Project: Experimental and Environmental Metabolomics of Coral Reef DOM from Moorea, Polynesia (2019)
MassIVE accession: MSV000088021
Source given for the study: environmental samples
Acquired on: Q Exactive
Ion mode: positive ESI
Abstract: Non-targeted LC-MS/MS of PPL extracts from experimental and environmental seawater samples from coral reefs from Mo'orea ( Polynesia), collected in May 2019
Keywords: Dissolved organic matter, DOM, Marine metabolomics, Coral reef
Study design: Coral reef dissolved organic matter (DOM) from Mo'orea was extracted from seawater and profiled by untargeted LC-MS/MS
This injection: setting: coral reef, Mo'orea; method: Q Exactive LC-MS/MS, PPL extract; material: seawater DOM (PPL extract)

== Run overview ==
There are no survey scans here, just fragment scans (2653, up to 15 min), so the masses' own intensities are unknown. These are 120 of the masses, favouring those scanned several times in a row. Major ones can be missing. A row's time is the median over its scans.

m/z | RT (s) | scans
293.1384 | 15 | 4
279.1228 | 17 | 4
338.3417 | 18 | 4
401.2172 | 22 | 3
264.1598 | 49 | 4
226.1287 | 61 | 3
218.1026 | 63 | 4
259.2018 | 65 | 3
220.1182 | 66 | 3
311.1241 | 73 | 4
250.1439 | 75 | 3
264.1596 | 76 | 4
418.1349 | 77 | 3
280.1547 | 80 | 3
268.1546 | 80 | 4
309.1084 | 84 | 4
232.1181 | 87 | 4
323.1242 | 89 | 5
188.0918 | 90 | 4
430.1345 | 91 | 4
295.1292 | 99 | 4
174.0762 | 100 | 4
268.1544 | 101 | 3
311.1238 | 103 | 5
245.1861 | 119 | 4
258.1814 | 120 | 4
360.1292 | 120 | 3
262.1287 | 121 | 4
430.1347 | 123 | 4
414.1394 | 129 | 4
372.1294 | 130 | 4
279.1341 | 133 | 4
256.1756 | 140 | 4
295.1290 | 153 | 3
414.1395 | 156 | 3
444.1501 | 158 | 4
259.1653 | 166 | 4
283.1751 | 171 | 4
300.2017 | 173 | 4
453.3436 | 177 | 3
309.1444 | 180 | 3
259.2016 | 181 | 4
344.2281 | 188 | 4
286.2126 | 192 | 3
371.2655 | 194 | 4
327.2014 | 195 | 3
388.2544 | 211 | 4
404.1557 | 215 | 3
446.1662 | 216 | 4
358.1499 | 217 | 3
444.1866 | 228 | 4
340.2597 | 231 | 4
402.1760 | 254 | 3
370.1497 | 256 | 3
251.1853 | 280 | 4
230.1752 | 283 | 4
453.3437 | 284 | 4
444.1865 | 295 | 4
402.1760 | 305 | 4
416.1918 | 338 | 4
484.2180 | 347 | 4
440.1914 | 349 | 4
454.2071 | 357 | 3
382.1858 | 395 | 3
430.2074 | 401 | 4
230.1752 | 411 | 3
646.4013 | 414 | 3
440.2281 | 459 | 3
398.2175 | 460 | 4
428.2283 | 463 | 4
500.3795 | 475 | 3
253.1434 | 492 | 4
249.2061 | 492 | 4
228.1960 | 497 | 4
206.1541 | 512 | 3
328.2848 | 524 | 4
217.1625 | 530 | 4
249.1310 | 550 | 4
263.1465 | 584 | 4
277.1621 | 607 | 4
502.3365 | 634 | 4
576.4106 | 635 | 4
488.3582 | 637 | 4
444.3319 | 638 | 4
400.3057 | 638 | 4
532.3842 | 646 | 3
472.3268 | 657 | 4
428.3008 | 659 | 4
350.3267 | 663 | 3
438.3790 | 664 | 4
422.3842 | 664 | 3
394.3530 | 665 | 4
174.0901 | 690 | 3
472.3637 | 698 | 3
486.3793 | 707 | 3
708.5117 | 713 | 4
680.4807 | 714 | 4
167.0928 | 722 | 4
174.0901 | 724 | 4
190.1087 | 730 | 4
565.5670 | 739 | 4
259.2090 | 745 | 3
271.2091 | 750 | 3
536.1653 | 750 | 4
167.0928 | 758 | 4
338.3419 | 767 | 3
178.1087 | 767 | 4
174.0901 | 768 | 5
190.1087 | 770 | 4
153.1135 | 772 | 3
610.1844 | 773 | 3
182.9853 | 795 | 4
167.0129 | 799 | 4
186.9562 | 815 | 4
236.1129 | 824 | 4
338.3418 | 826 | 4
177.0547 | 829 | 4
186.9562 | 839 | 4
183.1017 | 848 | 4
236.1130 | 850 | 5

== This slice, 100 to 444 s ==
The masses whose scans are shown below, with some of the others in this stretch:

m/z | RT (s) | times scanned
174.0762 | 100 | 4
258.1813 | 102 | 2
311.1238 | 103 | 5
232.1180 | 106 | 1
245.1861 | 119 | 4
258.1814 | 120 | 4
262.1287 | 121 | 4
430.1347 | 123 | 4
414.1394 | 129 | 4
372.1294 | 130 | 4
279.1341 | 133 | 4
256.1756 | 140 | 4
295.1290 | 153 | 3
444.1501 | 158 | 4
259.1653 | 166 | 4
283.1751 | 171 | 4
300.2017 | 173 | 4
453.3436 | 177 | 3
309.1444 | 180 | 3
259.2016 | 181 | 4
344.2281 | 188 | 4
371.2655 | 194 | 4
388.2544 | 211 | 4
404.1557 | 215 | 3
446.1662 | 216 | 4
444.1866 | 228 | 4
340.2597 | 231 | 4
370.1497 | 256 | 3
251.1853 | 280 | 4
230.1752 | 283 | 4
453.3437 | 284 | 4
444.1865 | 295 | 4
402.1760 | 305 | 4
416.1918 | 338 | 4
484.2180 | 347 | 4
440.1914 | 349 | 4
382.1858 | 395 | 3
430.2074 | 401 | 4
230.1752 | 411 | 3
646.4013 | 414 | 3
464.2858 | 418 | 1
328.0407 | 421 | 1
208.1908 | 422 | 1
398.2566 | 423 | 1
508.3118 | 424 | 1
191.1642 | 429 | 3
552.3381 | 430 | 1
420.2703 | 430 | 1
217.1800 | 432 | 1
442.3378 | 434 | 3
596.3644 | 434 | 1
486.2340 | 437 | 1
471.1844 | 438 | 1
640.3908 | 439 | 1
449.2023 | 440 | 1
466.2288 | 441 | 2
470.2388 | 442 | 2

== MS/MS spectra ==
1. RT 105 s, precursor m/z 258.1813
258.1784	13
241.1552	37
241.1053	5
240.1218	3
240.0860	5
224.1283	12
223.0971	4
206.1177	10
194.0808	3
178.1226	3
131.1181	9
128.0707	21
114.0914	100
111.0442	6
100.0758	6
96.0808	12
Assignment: Ion C12H24N3O3+, likely [M+H]+ of C12H23N3O3; structure open. Confidence 0.95. Likely class: Fatty Acyls.
Structure candidates for C12H23N3O3 [M+H]+, most likely first: NC(=O)CCCCCNC(=O)CCCCC(N)=O (in silico) (18%); not listed (82%)
Peak assignments: 258.1784: C12H24N3O3+ precursor; 241.1552: C12H21N2O3+; 131.1181: C6H15N2O+; 128.0707: C6H10NO2+; 114.0914: C6H12NO+; 111.0442: C6H7O2+; 100.0758: C5H10NO+; 96.0808: C6H10N+

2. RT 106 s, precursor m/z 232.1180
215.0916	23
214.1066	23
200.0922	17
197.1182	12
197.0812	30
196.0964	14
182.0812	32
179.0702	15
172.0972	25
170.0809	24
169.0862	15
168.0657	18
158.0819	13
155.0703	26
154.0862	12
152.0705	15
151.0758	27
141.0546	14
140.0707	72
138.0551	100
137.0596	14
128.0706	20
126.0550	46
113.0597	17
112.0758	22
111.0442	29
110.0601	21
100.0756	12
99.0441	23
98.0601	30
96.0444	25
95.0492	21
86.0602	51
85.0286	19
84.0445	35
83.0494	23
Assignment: Ion formula C10H18NO5+; adduct and structure open. Confidence 1.00.
Peak assignments: 215.0916: C10H15O5+; 214.1066: C10H16NO4+; 200.0922: C9H14NO4+; 197.0812: C10H13O4+; 196.0964: C10H14NO3+; 182.0812: C9H12NO3+; 179.0702: C10H11O3+; 172.0972: C8H14NO3+; 170.0809: C8H12NO3+; 169.0862: C9H13O3+; 168.0657: C8H10NO3+; 158.0819: C7H12NO3+; 155.0703: C8H11O3+; 154.0862: C8H12NO2+; 152.0705: C8H10NO2+; 151.0758: C9H11O2+; 141.0546: C7H9O3+; 140.0707: C7H10NO2+; 138.0551: C7H8NO2+; 137.0596: C8H9O2+; 128.0706: C6H10NO2+; 126.0550: C6H8NO2+; 113.0597: C6H9O2+; 112.0758: C6H10NO+; 111.0442: C6H7O2+; 110.0601: C6H8NO+; 100.0756: C5H10NO+; 99.0441: C5H7O2+; 98.0601: C5H8NO+; 96.0444: C5H6NO+; 95.0492: C6H7O+; 86.0602: C4H8NO+; 85.0286: C4H5O2+; 84.0445: C4H6NO+; 83.0494: C5H7O+

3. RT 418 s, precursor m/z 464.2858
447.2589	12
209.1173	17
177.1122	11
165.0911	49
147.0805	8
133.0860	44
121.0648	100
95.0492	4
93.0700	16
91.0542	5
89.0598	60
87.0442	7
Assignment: [M+NH4]+ of C22H38O9; best candidate, uncertain: OCCOCCOCCOCCOCCOCCOCCOCCOc1ccccc1. Confidence 0.68. Likely class: Phenol ethers.
Structure candidates for C22H38O9 [M+NH4]+, most likely first: OCCOCCOCCOCCOCCOCCOCCOCCOc1ccccc1 (68%); not listed (32%)
Peak assignments: 447.2589: C22H39O9+; 209.1173: C12H17O3+; 177.1122: C8H17O4+; 165.0911: C10H13O2+; 147.0805: C10H11O+; 133.0860: C6H13O3+; 121.0648: C8H9O+; 95.0492: C6H7O+; 93.0700: C7H9+; 91.0542: C7H7+; 89.0598: C4H9O2+; 87.0442: C4H7O2+

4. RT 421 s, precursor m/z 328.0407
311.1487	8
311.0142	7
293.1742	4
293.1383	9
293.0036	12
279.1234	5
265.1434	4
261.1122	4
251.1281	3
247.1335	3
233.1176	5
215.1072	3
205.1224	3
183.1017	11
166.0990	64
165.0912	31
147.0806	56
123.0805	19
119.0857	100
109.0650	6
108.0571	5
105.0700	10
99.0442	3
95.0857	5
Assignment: Neutral losses: H2O + NH3 to 293.0036. Small ions: 123.0805 C8H11O+, 119.0857 C9H11+, 109.0650 C7H9O+, 105.0700 C8H9+. Candidate ion formulas, none certain: C14H15ClNO4S+, score 0.41. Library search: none.

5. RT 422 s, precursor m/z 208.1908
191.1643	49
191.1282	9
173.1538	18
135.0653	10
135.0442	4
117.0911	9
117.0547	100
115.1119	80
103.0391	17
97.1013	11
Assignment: Ion C10H26NO3+, likely [M+NH4]+ of C10H22O3; structure open. Confidence 0.80. Likely class: Organooxygen compounds.
Structure candidates for C10H22O3 [M+NH4]+, most likely first: 1-(1-butoxypropan-2-yloxy)propan-2-ol, CCCCOCC(C)OCC(C)O (17%); not listed (83%)
Peak assignments: 191.1643: C10H23O3+; 173.1538: C10H21O2+; 115.1119: C7H15O+; 97.1013: C7H13+

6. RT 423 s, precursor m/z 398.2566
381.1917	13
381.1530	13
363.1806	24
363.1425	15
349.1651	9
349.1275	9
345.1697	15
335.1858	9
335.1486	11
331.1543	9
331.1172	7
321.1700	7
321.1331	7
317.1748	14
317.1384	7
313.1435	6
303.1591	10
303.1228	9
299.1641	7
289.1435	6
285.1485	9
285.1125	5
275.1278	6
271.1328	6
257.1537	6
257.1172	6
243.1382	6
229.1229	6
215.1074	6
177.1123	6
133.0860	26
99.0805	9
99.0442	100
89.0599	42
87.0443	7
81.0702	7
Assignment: Small ions: 133.0860 C6H13O3+, 99.0805 C6H11O+, 99.0442 C5H7O2+, 89.0599 C4H9O2+, 87.0443 C4H7O2+, 81.0702 C6H9+. Commonly read as 133.0860 (polyethylene glycol unit), 89.0599 (polyethylene glycol unit), though other structures fit. No confident formula. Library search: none.

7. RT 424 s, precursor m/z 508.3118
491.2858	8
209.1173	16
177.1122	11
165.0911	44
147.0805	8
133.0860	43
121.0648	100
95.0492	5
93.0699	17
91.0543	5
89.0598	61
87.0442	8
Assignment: [M+NH4]+ of C24H42O10, probably OCCOCCOCCOCCOCCOCCOCCOCCOCCOc1ccccc1. Confidence 0.76. Likely class: Phenol ethers.
Structure candidates for C24H42O10 [M+NH4]+, most likely first: OCCOCCOCCOCCOCCOCCOCCOCCOCCOc1ccccc1 (76%); not listed (24%)
Peak assignments: 491.2858: C24H43O10+; 209.1173: C12H17O3+ (piece *CCOCCOCCOc1ccccc1); 177.1122: C8H17O4+ (piece *CCOCCOCCOCCO); 165.0911: C10H13O2+ (piece *CCOCCOc1ccccc1); 147.0805: C10H11O+; 133.0860: C6H13O3+ (piece *CCOCCOCCO); 121.0648: C8H9O+ (piece *CCOc1ccccc1); 95.0492: C6H7O+ (piece *Oc1ccccc1); 93.0699: C7H9+; 91.0543: C7H7+; 89.0598: C4H9O2+ (piece *CCOCCO); 87.0442: C4H7O2+

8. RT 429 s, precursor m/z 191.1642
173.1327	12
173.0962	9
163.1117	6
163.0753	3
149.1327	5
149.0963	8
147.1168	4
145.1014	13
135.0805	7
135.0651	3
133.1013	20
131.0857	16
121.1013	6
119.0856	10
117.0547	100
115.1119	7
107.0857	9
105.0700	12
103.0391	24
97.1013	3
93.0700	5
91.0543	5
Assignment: Tentative composition C10H23O3+. This scan alone may not settle the call. Some main peaks are unassigned, so the spectrum may be mixed.

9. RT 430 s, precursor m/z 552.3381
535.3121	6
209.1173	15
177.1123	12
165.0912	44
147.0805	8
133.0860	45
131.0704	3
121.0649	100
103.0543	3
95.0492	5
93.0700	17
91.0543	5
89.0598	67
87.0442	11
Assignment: [M+NH4]+ of C26H46O11, probably OCCOCCOCCOCCOCCOCCOCCOCCOCCOCCOc1ccccc1. Confidence 0.74. Likely class: Phenol ethers.
Structure candidates for C26H46O11 [M+NH4]+, most likely first: OCCOCCOCCOCCOCCOCCOCCOCCOCCOCCOc1ccccc1 (74%); not listed (26%)
Peak assignments: 535.3121: C26H47O11+; 209.1173: C12H17O3+ (piece *CCOCCOCCOc1ccccc1); 177.1123: C8H17O4+ (piece *CCOCCOCCOCCO); 165.0912: C10H13O2+ (piece *CCOCCOc1ccccc1); 147.0805: C10H11O+; 133.0860: C6H13O3+ (piece *CCOCCOCCO); 121.0649: C8H9O+ (piece *CCOc1ccccc1); 95.0492: C6H7O+ (piece *Oc1ccccc1); 93.0700: C7H9+; 91.0543: C7H7+; 89.0598: C4H9O2+ (piece *CCOCCO); 87.0442: C4H7O2+

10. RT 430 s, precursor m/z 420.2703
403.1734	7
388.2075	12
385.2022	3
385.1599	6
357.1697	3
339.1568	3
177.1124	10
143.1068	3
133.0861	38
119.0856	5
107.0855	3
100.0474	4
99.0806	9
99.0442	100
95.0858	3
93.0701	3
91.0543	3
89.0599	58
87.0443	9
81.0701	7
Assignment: Small ions: 133.0861 C6H13O3+, 119.0856 C9H11+, 99.0806 C6H11O+, 99.0442 C5H7O2+, 89.0599 C4H9O2+, 87.0443 C4H7O2+, 81.0701 C6H9+. Commonly read as 133.0861 (polyethylene glycol unit), 89.0599 (polyethylene glycol unit), though other structures fit. Candidate ion formulas, none certain: C19H38N3O7+, score 0.15. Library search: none.

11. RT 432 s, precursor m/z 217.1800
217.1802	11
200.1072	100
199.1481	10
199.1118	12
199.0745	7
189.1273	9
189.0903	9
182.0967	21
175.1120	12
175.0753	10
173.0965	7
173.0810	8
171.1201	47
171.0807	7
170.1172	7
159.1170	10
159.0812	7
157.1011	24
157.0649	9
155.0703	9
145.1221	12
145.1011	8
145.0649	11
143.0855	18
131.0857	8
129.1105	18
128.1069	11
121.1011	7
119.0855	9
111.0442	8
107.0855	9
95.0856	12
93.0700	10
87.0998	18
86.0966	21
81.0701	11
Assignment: Small ions: 145.1221 C8H17O2+. No confident formula. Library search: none.

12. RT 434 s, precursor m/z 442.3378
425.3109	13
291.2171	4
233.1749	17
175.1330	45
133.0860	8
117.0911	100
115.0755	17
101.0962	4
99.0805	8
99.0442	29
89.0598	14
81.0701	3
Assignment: [M+NH4]+ of C21H44O8; a weak lead is PPG (7), CC(O)COC(C)COC(C)COC(C)COC(C)COC(C)COC(C)CO or something close to it. Confidence 0.57.
Structure candidates for C21H44O8 [M+NH4]+, most likely first: PPG (7), CC(O)COC(C)COC(C)COC(C)COC(C)COC(C)COC(C)CO (8%); OCCCOCCCOCCCOCCCOCCCOCCCOCCCO (3%); not listed (89%)
Peak assignments: 425.3109: C21H45O8+; 233.1749: C12H25O4+; 175.1330: C9H19O3+; 133.0860: C6H13O3+; 117.0911: C6H13O2+; 115.0755: C6H11O2+; 101.0962: C6H13O+; 99.0805: C6H11O+; 99.0442: C5H7O2+; 89.0598: C4H9O2+

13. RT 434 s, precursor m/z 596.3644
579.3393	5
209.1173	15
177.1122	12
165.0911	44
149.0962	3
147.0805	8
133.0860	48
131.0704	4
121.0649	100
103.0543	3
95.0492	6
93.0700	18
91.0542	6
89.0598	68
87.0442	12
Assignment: [M+NH4]+ of C28H50O12; best candidate, uncertain: OCCOCCOCCOCCOCCOCCOCCOCCOCCOCCOCCOc1ccccc1. Confidence 0.69. Likely class: Phenol ethers.
Structure candidates for C28H50O12 [M+NH4]+, most likely first: OCCOCCOCCOCCOCCOCCOCCOCCOCCOCCOCCOc1ccccc1 (69%); not listed (31%)
Peak assignments: 579.3393: C28H51O12+; 209.1173: C12H17O3+; 177.1122: C8H17O4+; 165.0911: C10H13O2+; 147.0805: C10H11O+; 133.0860: C6H13O3+; 131.0704: C6H11O3+; 121.0649: C8H9O+; 95.0492: C6H7O+; 93.0700: C7H9+; 91.0542: C7H7+; 89.0598: C4H9O2+; 87.0442: C4H7O2+

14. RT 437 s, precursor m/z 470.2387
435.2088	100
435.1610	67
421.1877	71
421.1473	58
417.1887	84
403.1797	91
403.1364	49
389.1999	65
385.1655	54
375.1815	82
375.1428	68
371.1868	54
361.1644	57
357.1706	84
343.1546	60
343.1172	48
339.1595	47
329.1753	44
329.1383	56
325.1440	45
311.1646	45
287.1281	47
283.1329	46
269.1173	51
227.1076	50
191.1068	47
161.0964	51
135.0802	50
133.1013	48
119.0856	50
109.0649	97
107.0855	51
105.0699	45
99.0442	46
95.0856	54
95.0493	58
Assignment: Ion C23H36NO9+, likely [M+NH4]+ of C23H32O9; structure open. Confidence 0.92.
Peak assignments: 385.1655: C22H25O6+; 375.1815: C21H27O6+; 375.1428: C20H23O7+; 371.1868: C22H27O5+; 361.1644: C20H25O6+; 357.1706: C21H25O5+; 343.1546: C20H23O5+; 339.1595: C21H23O4+; 329.1753: C20H25O4+; 325.1440: C20H21O4+; 311.1646: C20H23O3+; 227.1076: C15H15O2+; 191.1068: C12H15O2+; 161.0964: C11H13O+; 135.0802: C9H11O+; 133.1013: C10H13+; 119.0856: C9H11+; 109.0649: C7H9O+; 107.0855: C8H11+; 105.0699: C8H9+; 99.0442: C5H7O2+; 95.0856: C7H11+; 95.0493: C6H7O+

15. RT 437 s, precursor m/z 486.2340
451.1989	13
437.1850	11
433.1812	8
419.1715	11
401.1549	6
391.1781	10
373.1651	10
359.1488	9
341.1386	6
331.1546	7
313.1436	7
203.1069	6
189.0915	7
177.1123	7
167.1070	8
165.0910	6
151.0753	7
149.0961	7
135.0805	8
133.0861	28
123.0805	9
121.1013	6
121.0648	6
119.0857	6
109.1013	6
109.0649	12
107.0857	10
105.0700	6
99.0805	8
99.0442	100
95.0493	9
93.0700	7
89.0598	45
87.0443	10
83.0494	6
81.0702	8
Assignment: Ion C23H36NO10+, likely [M+NH4]+ of C23H32O10; structure open. Confidence 0.84.
Peak assignments: 419.1715: C22H27O8+; 373.1651: C21H25O6+; 359.1488: C20H23O6+; 341.1386: C20H21O5+; 203.1069: C13H15O2+; 189.0915: C12H13O2+; 177.1123: C8H17O4+; 167.1070: C10H15O2+; 165.0910: C10H13O2+; 151.0753: C9H11O2+; 149.0961: C10H13O+; 135.0805: C9H11O+; 133.0861: C6H13O3+; 123.0805: C8H11O+; 121.1013: C9H13+; 121.0648: C8H9O+; 119.0857: C9H11+; 109.1013: C8H13+; 109.0649: C7H9O+; 107.0857: C8H11+; 105.0700: C8H9+; 99.0805: C6H11O+; 99.0442: C5H7O2+; 95.0493: C6H7O+; 93.0700: C7H9+; 89.0598: C4H9O2+; 87.0443: C4H7O2+; 83.0494: C5H7O+; 81.0702: C6H9+

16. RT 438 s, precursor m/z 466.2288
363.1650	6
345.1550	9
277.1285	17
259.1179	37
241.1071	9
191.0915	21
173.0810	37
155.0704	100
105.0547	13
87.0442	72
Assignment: [M+NH4]+ of C20H32O11, probably CC(O)CC(=O)OC(C)CC(=O)OC(C)CC(=O)OC(C)CC(=O)OC(C)CC(=O)O. Confidence 0.74. Likely class: Carboxylic acids and derivatives.
Structure candidates for C20H32O11 [M+NH4]+, most likely first: CC(O)CC(=O)OC(C)CC(=O)OC(C)CC(=O)OC(C)CC(=O)OC(C)CC(=O)O (74%); not listed (26%)
Peak assignments: 363.1650: C16H27O9+; 345.1550: C16H25O8+; 277.1285: C12H21O7+; 259.1179: C12H19O6+; 241.1071: C12H17O5+; 191.0915: C8H15O5+; 173.0810: C8H13O4+; 155.0704: C8H11O3+; 105.0547: C4H9O3+; 87.0442: C4H7O2+

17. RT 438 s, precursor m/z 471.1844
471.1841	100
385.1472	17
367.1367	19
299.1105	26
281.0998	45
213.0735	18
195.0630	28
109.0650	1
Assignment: Appears at about the same time as scan 16, and together they fit one molecule, C20H32O11, as [M+NH4]+ there and [M+Na]+ here. [M+Na]+ of C20H32O11, probably CC(O)CC(=O)OC(C)CC(=O)OC(C)CC(=O)OC(C)CC(=O)OC(C)CC(=O)O. Confidence 0.77. Likely class: Carboxylic acids and derivatives.
Structure candidates for C20H32O11 [M+Na]+, most likely first: CC(O)CC(=O)OC(C)CC(=O)OC(C)CC(=O)OC(C)CC(=O)OC(C)CC(=O)O (77%); not listed (23%)
Peak assignments: 471.1841: C20H32NaO11+ precursor; 385.1472: C16H26NaO9+; 367.1367: C16H24NaO8+; 299.1105: C12H20NaO7+; 281.0998: C12H18NaO6+; 213.0735: C8H14NaO5+; 195.0630: C8H12NaO4+

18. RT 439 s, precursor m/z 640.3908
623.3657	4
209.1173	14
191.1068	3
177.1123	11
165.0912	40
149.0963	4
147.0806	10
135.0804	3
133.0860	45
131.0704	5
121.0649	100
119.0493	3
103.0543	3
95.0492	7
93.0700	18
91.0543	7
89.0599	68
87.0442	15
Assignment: [M+NH4]+ of C30H54O13, probably OCCOCCOCCOCCOCCOCCOCCOCCOCCOCCOCCOCCOc1ccccc1. Confidence 0.75. Likely class: Phenol ethers.
Structure candidates for C30H54O13 [M+NH4]+, most likely first: OCCOCCOCCOCCOCCOCCOCCOCCOCCOCCOCCOCCOc1ccccc1 (75%); not listed (25%)
Peak assignments: 209.1173: C12H17O3+ (piece *CCOCCOCCOc1ccccc1); 177.1123: C8H17O4+ (piece *CCOCCOCCOCCO); 165.0912: C10H13O2+ (piece *CCOCCOc1ccccc1); 147.0806: C10H11O+; 133.0860: C6H13O3+ (piece *CCOCCOCCO); 131.0704: C6H11O3+; 121.0649: C8H9O+ (piece *CCOc1ccccc1); 95.0492: C6H7O+ (piece *Oc1ccccc1); 93.0700: C7H9+; 91.0543: C7H7+; 89.0599: C4H9O2+ (piece *CCOCCO); 87.0442: C4H7O2+

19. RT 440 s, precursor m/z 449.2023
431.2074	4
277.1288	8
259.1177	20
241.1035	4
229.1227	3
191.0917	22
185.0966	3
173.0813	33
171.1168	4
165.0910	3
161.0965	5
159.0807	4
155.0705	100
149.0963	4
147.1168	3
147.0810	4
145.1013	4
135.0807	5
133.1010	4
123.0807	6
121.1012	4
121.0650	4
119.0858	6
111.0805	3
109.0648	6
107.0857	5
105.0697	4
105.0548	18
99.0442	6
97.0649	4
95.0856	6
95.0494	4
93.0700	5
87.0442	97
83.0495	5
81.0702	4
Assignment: Appears at about the same time as scan 16, and the two masses fit one molecule, C20H32O11, as [M+NH4]+ there and [M+H]+ here. [M+H]+ of C20H32O11; a weak lead is CC(O)CC(=O)OC(C)CC(=O)OC(C)CC(=O)OC(C)CC(=O)OC(C)CC(=O)O or something close to it. Confidence 0.51. Likely class: Carboxylic acids and derivatives.
Structure candidates for C20H32O11 [M+H]+, most likely first: CC(O)CC(=O)OC(C)CC(=O)OC(C)CC(=O)OC(C)CC(=O)OC(C)CC(=O)O (31%); not listed (69%)
Peak assignments: 277.1288: C12H21O7+; 259.1177: C12H19O6+; 191.0917: C8H15O5+; 173.0813: C8H13O4+; 171.1168: C13H15+; 161.0965: C11H13O+; 159.0807: C11H11O+; 155.0705: C8H11O3+; 149.0963: C10H13O+; 145.1013: C11H13+; 135.0807: C9H11O+; 133.1010: C10H13+; 123.0807: C8H11O+; 121.1012: C9H13+; 121.0650: C8H9O+; 119.0858: C9H11+; 109.0648: C7H9O+; 107.0857: C8H11+; 105.0548: C4H9O3+; 99.0442: C5H7O2+; 95.0856: C7H11+; 95.0494: C6H7O+; 93.0700: C7H9+; 87.0442: C4H7O2+; 83.0495: C5H7O+; 81.0702: C6H9+

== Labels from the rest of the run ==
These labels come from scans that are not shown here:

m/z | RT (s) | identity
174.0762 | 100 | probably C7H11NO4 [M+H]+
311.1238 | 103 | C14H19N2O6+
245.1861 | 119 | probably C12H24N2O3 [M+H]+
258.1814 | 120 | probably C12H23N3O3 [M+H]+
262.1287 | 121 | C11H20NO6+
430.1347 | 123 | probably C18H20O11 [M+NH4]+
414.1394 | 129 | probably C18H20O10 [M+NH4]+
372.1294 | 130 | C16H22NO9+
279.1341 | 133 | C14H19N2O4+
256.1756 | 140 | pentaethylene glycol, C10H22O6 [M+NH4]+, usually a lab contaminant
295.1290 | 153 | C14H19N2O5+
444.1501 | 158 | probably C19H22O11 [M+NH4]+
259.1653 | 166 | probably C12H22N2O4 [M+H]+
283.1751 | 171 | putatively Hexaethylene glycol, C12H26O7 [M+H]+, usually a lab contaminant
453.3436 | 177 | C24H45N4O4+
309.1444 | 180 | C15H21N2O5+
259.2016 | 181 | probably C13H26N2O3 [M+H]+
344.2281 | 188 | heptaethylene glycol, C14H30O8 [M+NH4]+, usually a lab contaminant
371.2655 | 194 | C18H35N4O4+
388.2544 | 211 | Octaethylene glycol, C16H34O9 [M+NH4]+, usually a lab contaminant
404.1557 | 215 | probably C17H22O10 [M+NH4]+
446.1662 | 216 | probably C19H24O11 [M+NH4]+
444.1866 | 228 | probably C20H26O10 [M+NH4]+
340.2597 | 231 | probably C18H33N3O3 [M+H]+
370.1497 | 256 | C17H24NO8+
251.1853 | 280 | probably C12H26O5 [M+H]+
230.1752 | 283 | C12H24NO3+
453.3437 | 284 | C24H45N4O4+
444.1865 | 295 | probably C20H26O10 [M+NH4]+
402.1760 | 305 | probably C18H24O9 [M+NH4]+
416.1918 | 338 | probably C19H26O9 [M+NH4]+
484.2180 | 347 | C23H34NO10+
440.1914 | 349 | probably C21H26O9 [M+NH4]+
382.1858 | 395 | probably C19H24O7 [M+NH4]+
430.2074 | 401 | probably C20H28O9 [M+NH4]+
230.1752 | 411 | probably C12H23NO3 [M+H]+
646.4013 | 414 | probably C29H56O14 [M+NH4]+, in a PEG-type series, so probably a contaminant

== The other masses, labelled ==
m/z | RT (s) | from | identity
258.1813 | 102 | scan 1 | probably C12H23N3O3 [M+H]+
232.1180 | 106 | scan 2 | C10H18NO5+
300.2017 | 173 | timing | probably [M+NH4]+ of the molecule that gives 283.1751 (putatively Hexaethylene glycol), usually a lab contaminant
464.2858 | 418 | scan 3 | tentatively OCCOCCOCCOCCOCCOCCOCCOCCOc1ccccc1, C22H38O9 [M+NH4]+, usually a lab contaminant
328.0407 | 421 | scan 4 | no label
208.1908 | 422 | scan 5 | probably C10H22O3 [M+NH4]+
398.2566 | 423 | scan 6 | no label
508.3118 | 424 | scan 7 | likely OCCOCCOCCOCCOCCOCCOCCOCCOCCOc1ccccc1, C24H42O10 [M+NH4]+, usually a lab contaminant
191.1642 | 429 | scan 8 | tentatively C10H23O3+ (the spectrum may be mixed)
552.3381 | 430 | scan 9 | likely OCCOCCOCCOCCOCCOCCOCCOCCOCCOCCOc1ccccc1, C26H46O11 [M+NH4]+, usually a lab contaminant
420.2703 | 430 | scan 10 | no label
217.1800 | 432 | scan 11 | no label
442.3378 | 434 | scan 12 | tentatively PPG (7) or an isomer, C21H44O8 [M+NH4]+, usually a lab contaminant
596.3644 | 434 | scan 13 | tentatively OCCOCCOCCOCCOCCOCCOCCOCCOCCOCCOCCOc1ccccc1, C28H50O12 [M+NH4]+, usually a lab contaminant
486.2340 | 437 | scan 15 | probably C23H32O10 [M+NH4]+
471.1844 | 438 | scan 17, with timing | probably [M+Na]+ of the molecule that gives 466.2288 (C20H32O11)
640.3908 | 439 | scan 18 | likely OCCOCCOCCOCCOCCOCCOCCOCCOCCOCCOCCOCCOc1ccccc1, C30H54O13 [M+NH4]+, usually a lab contaminant
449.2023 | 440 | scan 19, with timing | probably [M+H]+ of the molecule that gives 466.2288 (C20H32O11)
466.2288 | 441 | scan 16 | likely CC(O)CC(=O)OC(C)CC(=O)OC(C)CC(=O)OC(C)CC(=O)OC(C)CC(=O)O, C20H32O11 [M+NH4]+
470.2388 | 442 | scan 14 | probably C23H32O9 [M+NH4]+

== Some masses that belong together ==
- At 171 s, 2 masses probably come from one molecule, putatively Hexaethylene glycol (C12H26O7), usually a lab contaminant: 283.1751 [M+H]+ and 300.2017 [M+NH4]+.
- At 441 s, 3 masses probably come from one molecule, likely CC(O)CC(=O)OC(C)CC(=O)OC(C)CC(=O)OC(C)CC(=O)OC(C)CC(=O)O (C20H32O11): 466.2288 [M+NH4]+, 449.2023 [M+H]+ and 471.1844 [M+Na]+.